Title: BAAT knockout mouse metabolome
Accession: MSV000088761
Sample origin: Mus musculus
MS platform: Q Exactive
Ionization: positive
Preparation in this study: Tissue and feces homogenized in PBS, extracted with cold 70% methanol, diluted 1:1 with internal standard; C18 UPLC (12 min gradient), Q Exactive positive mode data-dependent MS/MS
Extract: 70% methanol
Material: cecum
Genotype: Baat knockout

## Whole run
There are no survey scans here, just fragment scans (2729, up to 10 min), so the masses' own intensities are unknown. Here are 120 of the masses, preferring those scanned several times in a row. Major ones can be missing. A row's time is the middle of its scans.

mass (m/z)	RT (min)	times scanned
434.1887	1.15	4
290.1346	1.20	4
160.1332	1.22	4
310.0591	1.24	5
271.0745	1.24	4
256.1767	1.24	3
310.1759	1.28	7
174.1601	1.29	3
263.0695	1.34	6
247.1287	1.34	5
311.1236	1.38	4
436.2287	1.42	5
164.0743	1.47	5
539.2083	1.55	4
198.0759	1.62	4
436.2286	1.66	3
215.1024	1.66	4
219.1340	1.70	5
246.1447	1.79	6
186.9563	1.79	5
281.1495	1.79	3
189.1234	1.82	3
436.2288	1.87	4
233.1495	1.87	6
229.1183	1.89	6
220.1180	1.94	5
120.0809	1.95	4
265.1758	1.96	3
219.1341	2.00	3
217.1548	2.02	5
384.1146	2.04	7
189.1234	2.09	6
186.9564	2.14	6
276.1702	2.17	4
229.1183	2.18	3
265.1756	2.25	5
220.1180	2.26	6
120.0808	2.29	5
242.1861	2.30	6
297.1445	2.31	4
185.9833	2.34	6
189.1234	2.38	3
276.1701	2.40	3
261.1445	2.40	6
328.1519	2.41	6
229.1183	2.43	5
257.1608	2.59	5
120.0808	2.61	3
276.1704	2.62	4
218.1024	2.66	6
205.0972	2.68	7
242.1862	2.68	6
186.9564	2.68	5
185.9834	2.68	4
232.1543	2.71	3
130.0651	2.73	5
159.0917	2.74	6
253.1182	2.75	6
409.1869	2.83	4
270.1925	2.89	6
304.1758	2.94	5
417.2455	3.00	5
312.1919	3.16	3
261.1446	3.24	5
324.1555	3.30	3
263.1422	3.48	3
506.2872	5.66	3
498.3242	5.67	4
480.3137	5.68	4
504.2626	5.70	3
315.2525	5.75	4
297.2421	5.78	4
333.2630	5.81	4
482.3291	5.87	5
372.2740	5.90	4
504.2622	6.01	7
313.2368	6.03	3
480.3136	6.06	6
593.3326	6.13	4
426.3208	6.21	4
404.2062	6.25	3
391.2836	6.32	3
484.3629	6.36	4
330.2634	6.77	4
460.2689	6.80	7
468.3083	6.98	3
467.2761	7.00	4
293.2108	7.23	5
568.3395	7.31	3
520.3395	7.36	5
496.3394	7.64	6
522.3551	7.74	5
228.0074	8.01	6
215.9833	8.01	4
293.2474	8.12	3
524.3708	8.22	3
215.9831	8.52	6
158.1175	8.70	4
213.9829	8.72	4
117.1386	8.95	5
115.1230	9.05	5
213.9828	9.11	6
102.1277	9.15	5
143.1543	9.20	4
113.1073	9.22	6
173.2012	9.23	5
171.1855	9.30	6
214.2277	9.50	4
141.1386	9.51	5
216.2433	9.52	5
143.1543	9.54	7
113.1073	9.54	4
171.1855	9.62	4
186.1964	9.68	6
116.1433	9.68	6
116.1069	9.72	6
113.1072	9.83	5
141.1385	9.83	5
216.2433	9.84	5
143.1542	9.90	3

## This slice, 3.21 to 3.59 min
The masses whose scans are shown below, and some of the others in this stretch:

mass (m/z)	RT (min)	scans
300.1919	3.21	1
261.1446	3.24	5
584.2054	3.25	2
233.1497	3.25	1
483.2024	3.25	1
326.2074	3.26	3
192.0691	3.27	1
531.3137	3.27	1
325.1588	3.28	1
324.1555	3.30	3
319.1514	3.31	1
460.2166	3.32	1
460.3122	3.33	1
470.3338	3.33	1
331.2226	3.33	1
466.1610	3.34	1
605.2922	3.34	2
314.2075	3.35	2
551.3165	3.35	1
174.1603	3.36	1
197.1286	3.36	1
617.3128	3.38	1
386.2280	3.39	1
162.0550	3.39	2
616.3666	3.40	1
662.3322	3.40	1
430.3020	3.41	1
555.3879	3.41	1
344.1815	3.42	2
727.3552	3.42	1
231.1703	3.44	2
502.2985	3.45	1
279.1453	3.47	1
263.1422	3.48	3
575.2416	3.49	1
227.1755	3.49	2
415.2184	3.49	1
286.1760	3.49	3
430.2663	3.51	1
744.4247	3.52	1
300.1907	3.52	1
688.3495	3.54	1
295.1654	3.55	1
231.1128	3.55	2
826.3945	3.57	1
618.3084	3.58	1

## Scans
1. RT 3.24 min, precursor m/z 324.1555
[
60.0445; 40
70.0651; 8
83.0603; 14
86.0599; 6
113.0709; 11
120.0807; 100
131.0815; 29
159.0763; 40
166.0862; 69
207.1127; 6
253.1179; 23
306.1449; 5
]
Fragment formulas: 166.0862 C9H12NO2+, 120.0807 C8H10N+. [M+H]+ of C15H21N3O5; probably Ala-Ser-Phe, CC(N)C(=O)NC(CO)C(=O)NC(Cc1ccccc1)C(=O)O or a near isomer. Confidence 0.77. Likely class: Polypeptides.

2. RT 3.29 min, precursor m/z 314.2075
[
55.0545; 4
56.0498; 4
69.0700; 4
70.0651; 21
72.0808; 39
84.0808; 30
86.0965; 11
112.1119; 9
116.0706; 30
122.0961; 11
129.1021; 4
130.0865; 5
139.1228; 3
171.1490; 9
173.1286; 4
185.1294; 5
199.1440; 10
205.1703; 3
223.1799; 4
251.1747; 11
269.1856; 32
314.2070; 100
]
Precursor loses CH3NO to 269.1856. Composition C15H28N3O4+; not identified further. Confidence 0.96. Likely class: Carboxylic acids and derivatives. A better scan would help confirm this.

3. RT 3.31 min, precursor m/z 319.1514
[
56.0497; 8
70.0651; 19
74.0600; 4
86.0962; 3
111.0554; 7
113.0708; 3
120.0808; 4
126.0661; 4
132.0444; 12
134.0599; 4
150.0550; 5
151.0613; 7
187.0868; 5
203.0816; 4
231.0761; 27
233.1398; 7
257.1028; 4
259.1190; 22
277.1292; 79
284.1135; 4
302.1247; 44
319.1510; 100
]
Precursor loses NH3 to 302.1247. Tentative composition C14H19N6O3+. A better scan would help confirm this. Confidence 0.74.

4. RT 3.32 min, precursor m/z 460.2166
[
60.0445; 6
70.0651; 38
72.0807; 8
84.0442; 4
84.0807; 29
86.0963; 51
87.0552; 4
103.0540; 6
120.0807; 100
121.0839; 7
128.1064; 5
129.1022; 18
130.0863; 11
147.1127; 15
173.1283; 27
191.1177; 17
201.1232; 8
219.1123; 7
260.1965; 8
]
Small ions: 173.1283 C8H17N2O2+, 120.0807 C8H10N+, 86.0963 C5H12N+, 84.0807 C5H10N+, 70.0651 C4H8N+. Often a marker: 120.0807 (phenylalanine immonium), 86.0963 (leucine or isoleucine immonium), 84.0807 (lysine or pipecolate immonium); isomers are possible. Ranked ion formulas (unconfirmed): C20H31N5NaO6+ 0.09.

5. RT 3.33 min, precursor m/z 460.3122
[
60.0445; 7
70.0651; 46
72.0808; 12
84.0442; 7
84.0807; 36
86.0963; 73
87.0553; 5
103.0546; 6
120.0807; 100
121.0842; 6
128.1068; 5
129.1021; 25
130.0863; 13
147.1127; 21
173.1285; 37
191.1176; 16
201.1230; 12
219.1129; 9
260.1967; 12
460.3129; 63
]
Assigned product ions: 120.0807 C8H10N+, 86.0963 C5H12N+. Tentative composition C21H42N5O6+. Confidence 0.56. Likely class: Polypeptides.

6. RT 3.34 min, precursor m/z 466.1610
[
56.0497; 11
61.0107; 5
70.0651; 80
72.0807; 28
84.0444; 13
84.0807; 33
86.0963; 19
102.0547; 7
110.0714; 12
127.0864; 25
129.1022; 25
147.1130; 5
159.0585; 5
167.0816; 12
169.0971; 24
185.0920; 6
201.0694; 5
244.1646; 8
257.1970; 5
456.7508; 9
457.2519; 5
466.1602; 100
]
Ranked ion formulas (unconfirmed): C24H24N3O7+ 0.65. The first would be C24H23N3O7 as [M+H]+. If C24H24N3O7+: fragments: 169.0971 C8H13N2O2+, 129.1022 C6H13N2O+, 127.0864 C6H11N2O+, 84.0807 C5H10N+, 72.0807 C4H10N+, 70.0651 C4H8N+.

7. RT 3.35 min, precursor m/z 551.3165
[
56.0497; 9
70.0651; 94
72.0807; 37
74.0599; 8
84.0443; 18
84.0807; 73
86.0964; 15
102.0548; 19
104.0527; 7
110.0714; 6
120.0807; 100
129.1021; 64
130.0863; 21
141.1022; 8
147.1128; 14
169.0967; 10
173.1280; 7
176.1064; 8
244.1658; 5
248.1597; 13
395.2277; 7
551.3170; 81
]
Ion C26H43N6O7+, likely [M+H]+ of C26H42N6O7; structure open. Confidence 0.83. Likely class: Polypeptides. A better scan would help confirm this.
Possible structures for C26H42N6O7 [M+H]+ (probability):
CC(C)C(NC(=O)CN)C(=O)NC(Cc1ccccc1)C(=O)NC(C(=O)NC(CCCCN)C(=O)O)C(C)O (in silico) 0.16
something else 0.84

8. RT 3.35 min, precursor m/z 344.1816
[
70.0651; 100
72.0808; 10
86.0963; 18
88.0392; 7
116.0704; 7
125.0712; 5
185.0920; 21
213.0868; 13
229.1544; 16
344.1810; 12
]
Fragment formulas: 185.0920 C8H13N2O3+, 86.0963 C5H12N+, 70.0651 C4H8N+. [M+H]+ of C15H25N3O6; a weak lead is Asp-Pro-Ile, CCC(C)C(NC(=O)C1CCCN1C(=O)C(N)CC(=O)O)C(=O)O or something close to it. Confidence 0.52. Likely class: Carboxylic acids and derivatives.
Possible structures for C15H25N3O6 [M+H]+ (probability):
Asp-Pro-Ile, CCC(C)C(NC(=O)C1CCCN1C(=O)C(N)CC(=O)O)C(=O)O 0.24
Asp-Pro-Leu, CC(C)CC(NC(=O)C1CCCN1C(=O)C(N)CC(=O)O)C(=O)O 0.16
something else 0.60

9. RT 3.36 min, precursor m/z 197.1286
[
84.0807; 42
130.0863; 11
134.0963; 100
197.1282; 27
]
Assigned product ions: 134.0963 C9H12N+, 84.0807 C5H10N+. [M+H]+ of C10H16N2O2; best candidate, uncertain: alpha-Amino-1H-pyrrole-1-hexanoic acid, NC(CCCCn1cccc1)C(=O)O. Confidence 0.62. Likely class: Carboxylic acids and derivatives.
Possible structures for C10H16N2O2 [M+H]+ (probability):
alpha-Amino-1H-pyrrole-1-hexanoic acid, NC(CCCCn1cccc1)C(=O)O 0.62
Amyclenomycin, NC1C=CC(CCC(N)C(=O)O)C=C1 0.03
something else 0.35

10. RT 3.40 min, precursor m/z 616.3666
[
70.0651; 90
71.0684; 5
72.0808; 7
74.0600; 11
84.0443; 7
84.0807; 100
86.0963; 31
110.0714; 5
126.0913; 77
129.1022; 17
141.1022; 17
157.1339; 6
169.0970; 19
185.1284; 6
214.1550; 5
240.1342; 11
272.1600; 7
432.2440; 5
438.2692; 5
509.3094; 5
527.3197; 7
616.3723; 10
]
Assigned product ions: 84.0807 C5H10N+, 70.0651 C4H8N+. Ion C27H50N7O9+, likely [M+H]+ of C27H49N7O9; structure open. Confidence 0.85.

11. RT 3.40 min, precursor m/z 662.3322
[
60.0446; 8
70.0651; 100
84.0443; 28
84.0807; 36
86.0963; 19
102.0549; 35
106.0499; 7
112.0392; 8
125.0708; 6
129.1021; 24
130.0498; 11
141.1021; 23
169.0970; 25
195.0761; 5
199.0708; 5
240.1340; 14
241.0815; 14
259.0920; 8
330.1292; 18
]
Ion C27H48N7O12+, likely [M+H]+ of C27H47N7O12; structure open. A better scan would help confirm this. Confidence 0.72.
Possible structures for C27H47N7O12 [M+H]+ (probability):
CC(C)C(NC(=O)C(CCC(=O)O)NC(=O)C(NC(=O)C(NC(=O)C(NC(=O)C(N)CC(N)=O)C(C)C)C(C)O)C(C)O)C(=O)O (in silico) 0.14
something else 0.86

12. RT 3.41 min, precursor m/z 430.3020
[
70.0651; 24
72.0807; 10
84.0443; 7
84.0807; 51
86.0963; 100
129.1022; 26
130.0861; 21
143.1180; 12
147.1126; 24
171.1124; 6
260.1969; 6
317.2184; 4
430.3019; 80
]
Assigned ions: 129.1022 C6H13N2O+, 86.0963 C5H12N+, 84.0807 C5H10N+. [M+H]+ of C20H39N5O5; a weak lead is CCC(C)C(N)C(=O)NC(C(=O)NC(C)C(=O)NC(CCCCN)C(=O)O)C(C)C or something close to it. Confidence 0.52. Likely class: Polypeptides.

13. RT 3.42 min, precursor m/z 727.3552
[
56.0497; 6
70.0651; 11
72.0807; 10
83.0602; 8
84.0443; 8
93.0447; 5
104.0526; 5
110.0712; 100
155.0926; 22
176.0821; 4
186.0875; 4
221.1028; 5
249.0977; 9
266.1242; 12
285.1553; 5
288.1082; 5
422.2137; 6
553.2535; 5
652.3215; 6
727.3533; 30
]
Ion C30H51N10O9S+, likely [M+H]+ of C30H50N10O9S; structure open. Confidence 0.87. Likely class: Carboxylic acids and derivatives.

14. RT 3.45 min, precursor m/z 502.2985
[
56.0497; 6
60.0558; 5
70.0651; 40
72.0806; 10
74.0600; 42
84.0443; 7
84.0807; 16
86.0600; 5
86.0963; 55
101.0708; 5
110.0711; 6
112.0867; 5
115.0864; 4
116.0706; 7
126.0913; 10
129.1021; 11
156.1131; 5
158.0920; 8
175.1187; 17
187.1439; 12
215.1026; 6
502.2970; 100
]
Fragment formulas: 187.1439 C9H19N2O2+, 175.1187 C6H15N4O2+, 86.0963 C5H12N+, 84.0807 C5H10N+, 74.0600 C3H8NO+, 70.0651 C4H8N+. Ion C21H40N7O7+, likely [M+H]+ of C21H39N7O7; structure open. Confidence 0.90. Likely class: Carboxylic acids and derivatives.

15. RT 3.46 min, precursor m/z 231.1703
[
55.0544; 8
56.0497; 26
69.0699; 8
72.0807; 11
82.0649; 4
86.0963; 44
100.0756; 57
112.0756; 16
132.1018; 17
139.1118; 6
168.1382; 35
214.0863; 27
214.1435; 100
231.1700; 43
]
Precursor loses NH3 to 214.1435. Assigned ions: 214.1435 C11H20NO3+, 168.1382 C10H18NO+, 132.1018 C6H14NO2+, 100.0756 C5H10NO+, 86.0963 C5H12N+, 56.0497 C3H6N+. [M+H]+ of C11H22N2O3; a weak lead is 2-(5-aminopentanoylamino)-4-methylpentanoic acid, CC(C)CC(NC(=O)CCCCN)C(=O)O or something close to it. Confidence 0.55. Likely class: Carboxylic acids and derivatives.

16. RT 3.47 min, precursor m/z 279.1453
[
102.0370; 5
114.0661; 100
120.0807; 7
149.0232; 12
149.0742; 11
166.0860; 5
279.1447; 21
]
Peaks explained: 166.0860 C9H12NO2+, 149.0232 C8H5O3+, 120.0807 C8H10N+, 114.0661 C4H8N3O+. Tentative composition C13H19N4O3+. Confidence 0.69.

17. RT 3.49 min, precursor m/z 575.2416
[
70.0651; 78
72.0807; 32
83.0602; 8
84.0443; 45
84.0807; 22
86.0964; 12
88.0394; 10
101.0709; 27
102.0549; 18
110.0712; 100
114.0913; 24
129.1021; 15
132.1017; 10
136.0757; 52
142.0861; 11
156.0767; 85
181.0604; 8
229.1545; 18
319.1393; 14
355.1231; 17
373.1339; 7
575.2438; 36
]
Small ions: 156.0767 C6H10N3O2+, 136.0757 C8H10NO+, 110.0712 C5H8N3+, 84.0443 C4H6NO+, 70.0651 C4H8N+. Often a marker: 136.0757 (tyrosine immonium), 110.0712 (histidine immonium), 84.0443 (glutamate or glutamine fragment); isomers are possible.

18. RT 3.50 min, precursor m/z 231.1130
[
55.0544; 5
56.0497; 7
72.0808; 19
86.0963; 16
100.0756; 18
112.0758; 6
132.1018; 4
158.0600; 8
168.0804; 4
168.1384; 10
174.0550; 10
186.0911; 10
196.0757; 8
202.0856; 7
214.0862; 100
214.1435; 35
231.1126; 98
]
Precursor loses NH3 to 214.0862. Peaks explained: 214.0862 C13H12NO2+, 186.0911 C12H12NO+, 100.0756 C5H10NO+, 72.0808 C4H10N+. Ion C13H15N2O2+, likely [M+H]+ of C13H14N2O2; structure open. Confidence 0.90.

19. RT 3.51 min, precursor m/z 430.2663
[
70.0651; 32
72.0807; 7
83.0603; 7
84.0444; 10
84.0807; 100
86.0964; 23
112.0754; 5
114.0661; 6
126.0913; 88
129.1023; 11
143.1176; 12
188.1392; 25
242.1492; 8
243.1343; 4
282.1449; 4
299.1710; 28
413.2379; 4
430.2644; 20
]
Tentative composition C19H36N5O6+. Another ion of the same compound would help confirm this. Confidence 0.53.

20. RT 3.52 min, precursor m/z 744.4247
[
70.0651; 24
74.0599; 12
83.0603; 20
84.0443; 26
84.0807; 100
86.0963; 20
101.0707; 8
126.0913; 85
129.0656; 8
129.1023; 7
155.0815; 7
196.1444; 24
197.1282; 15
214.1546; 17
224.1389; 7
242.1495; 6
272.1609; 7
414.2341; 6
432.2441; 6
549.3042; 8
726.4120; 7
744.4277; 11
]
Assigned ions: 196.1444 C10H18N3O+, 126.0913 C7H12NO+, 84.0807 C5H10N+, 84.0443 C4H6NO+. Tentative composition C32H58N9O11+. Confidence 0.55.

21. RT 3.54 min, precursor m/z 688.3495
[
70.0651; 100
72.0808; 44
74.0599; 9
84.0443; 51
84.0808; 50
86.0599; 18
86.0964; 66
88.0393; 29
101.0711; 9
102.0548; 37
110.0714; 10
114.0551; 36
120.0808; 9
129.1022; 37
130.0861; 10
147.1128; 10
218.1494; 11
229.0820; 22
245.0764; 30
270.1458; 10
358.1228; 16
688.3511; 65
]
Peaks explained: 86.0964 C5H12N+, 84.0443 C4H6NO+, 70.0651 C4H8N+. Tentative composition C29H50N7O12+. Confidence 0.62.

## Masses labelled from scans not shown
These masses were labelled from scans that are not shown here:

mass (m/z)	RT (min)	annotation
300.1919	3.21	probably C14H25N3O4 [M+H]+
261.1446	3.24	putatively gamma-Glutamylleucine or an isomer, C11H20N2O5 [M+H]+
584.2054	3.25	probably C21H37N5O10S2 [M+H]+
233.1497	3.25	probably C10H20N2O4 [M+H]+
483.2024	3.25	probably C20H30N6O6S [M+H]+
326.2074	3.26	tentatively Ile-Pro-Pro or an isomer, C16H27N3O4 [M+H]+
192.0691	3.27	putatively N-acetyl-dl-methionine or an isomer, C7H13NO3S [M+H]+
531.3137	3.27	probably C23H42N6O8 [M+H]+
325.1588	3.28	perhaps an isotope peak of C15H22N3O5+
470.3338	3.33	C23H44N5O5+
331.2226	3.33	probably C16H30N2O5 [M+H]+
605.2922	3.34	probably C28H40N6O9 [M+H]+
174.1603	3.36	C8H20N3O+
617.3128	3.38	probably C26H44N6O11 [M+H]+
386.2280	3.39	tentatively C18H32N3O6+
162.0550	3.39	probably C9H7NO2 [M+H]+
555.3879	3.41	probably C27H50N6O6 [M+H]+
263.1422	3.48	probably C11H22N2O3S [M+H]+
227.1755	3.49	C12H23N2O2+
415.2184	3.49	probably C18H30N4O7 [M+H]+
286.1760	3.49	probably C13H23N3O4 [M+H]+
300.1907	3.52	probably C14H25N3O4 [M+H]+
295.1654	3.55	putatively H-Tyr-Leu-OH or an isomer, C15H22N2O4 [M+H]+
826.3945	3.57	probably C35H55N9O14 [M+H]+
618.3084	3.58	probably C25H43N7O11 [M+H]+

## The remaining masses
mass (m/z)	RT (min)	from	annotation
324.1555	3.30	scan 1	likely Ala-Ser-Phe or an isomer, C15H21N3O5 [M+H]+
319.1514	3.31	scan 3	tentatively C14H19N6O3+
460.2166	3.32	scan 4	unknown
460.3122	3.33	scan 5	tentatively C21H42N5O6+
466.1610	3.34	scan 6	unknown
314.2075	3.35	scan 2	probably C15H28N3O4+
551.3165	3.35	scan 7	probably C26H42N6O7 [M+H]+
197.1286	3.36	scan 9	tentatively alpha-Amino-1H-pyrrole-1-hexanoic acid, C10H16N2O2 [M+H]+
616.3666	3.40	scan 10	probably C27H49N7O9 [M+H]+
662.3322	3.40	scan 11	probably C27H47N7O12 [M+H]+
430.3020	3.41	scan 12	tentatively CCC(C)C(N)C(=O)NC(C(=O)NC(C)C(=O)NC(CCCCN)C(=O)O)C(C)C or an isomer, C20H39N5O5 [M+H]+
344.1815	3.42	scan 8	tentatively Asp-Pro-Ile or an isomer, C15H25N3O6 [M+H]+
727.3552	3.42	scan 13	probably C30H50N10O9S [M+H]+
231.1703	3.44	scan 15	tentatively 2-(5-aminopentanoylamino)-4-methylpentanoic acid or an isomer, C11H22N2O3 [M+H]+
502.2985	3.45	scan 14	probably C21H39N7O7 [M+H]+
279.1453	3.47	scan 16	tentatively C13H19N4O3+
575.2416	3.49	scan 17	unknown
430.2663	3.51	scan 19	tentatively C19H36N5O6+
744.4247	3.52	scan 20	tentatively C32H58N9O11+
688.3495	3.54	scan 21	tentatively C29H50N7O12+
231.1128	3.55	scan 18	probably C13H14N2O2 [M+H]+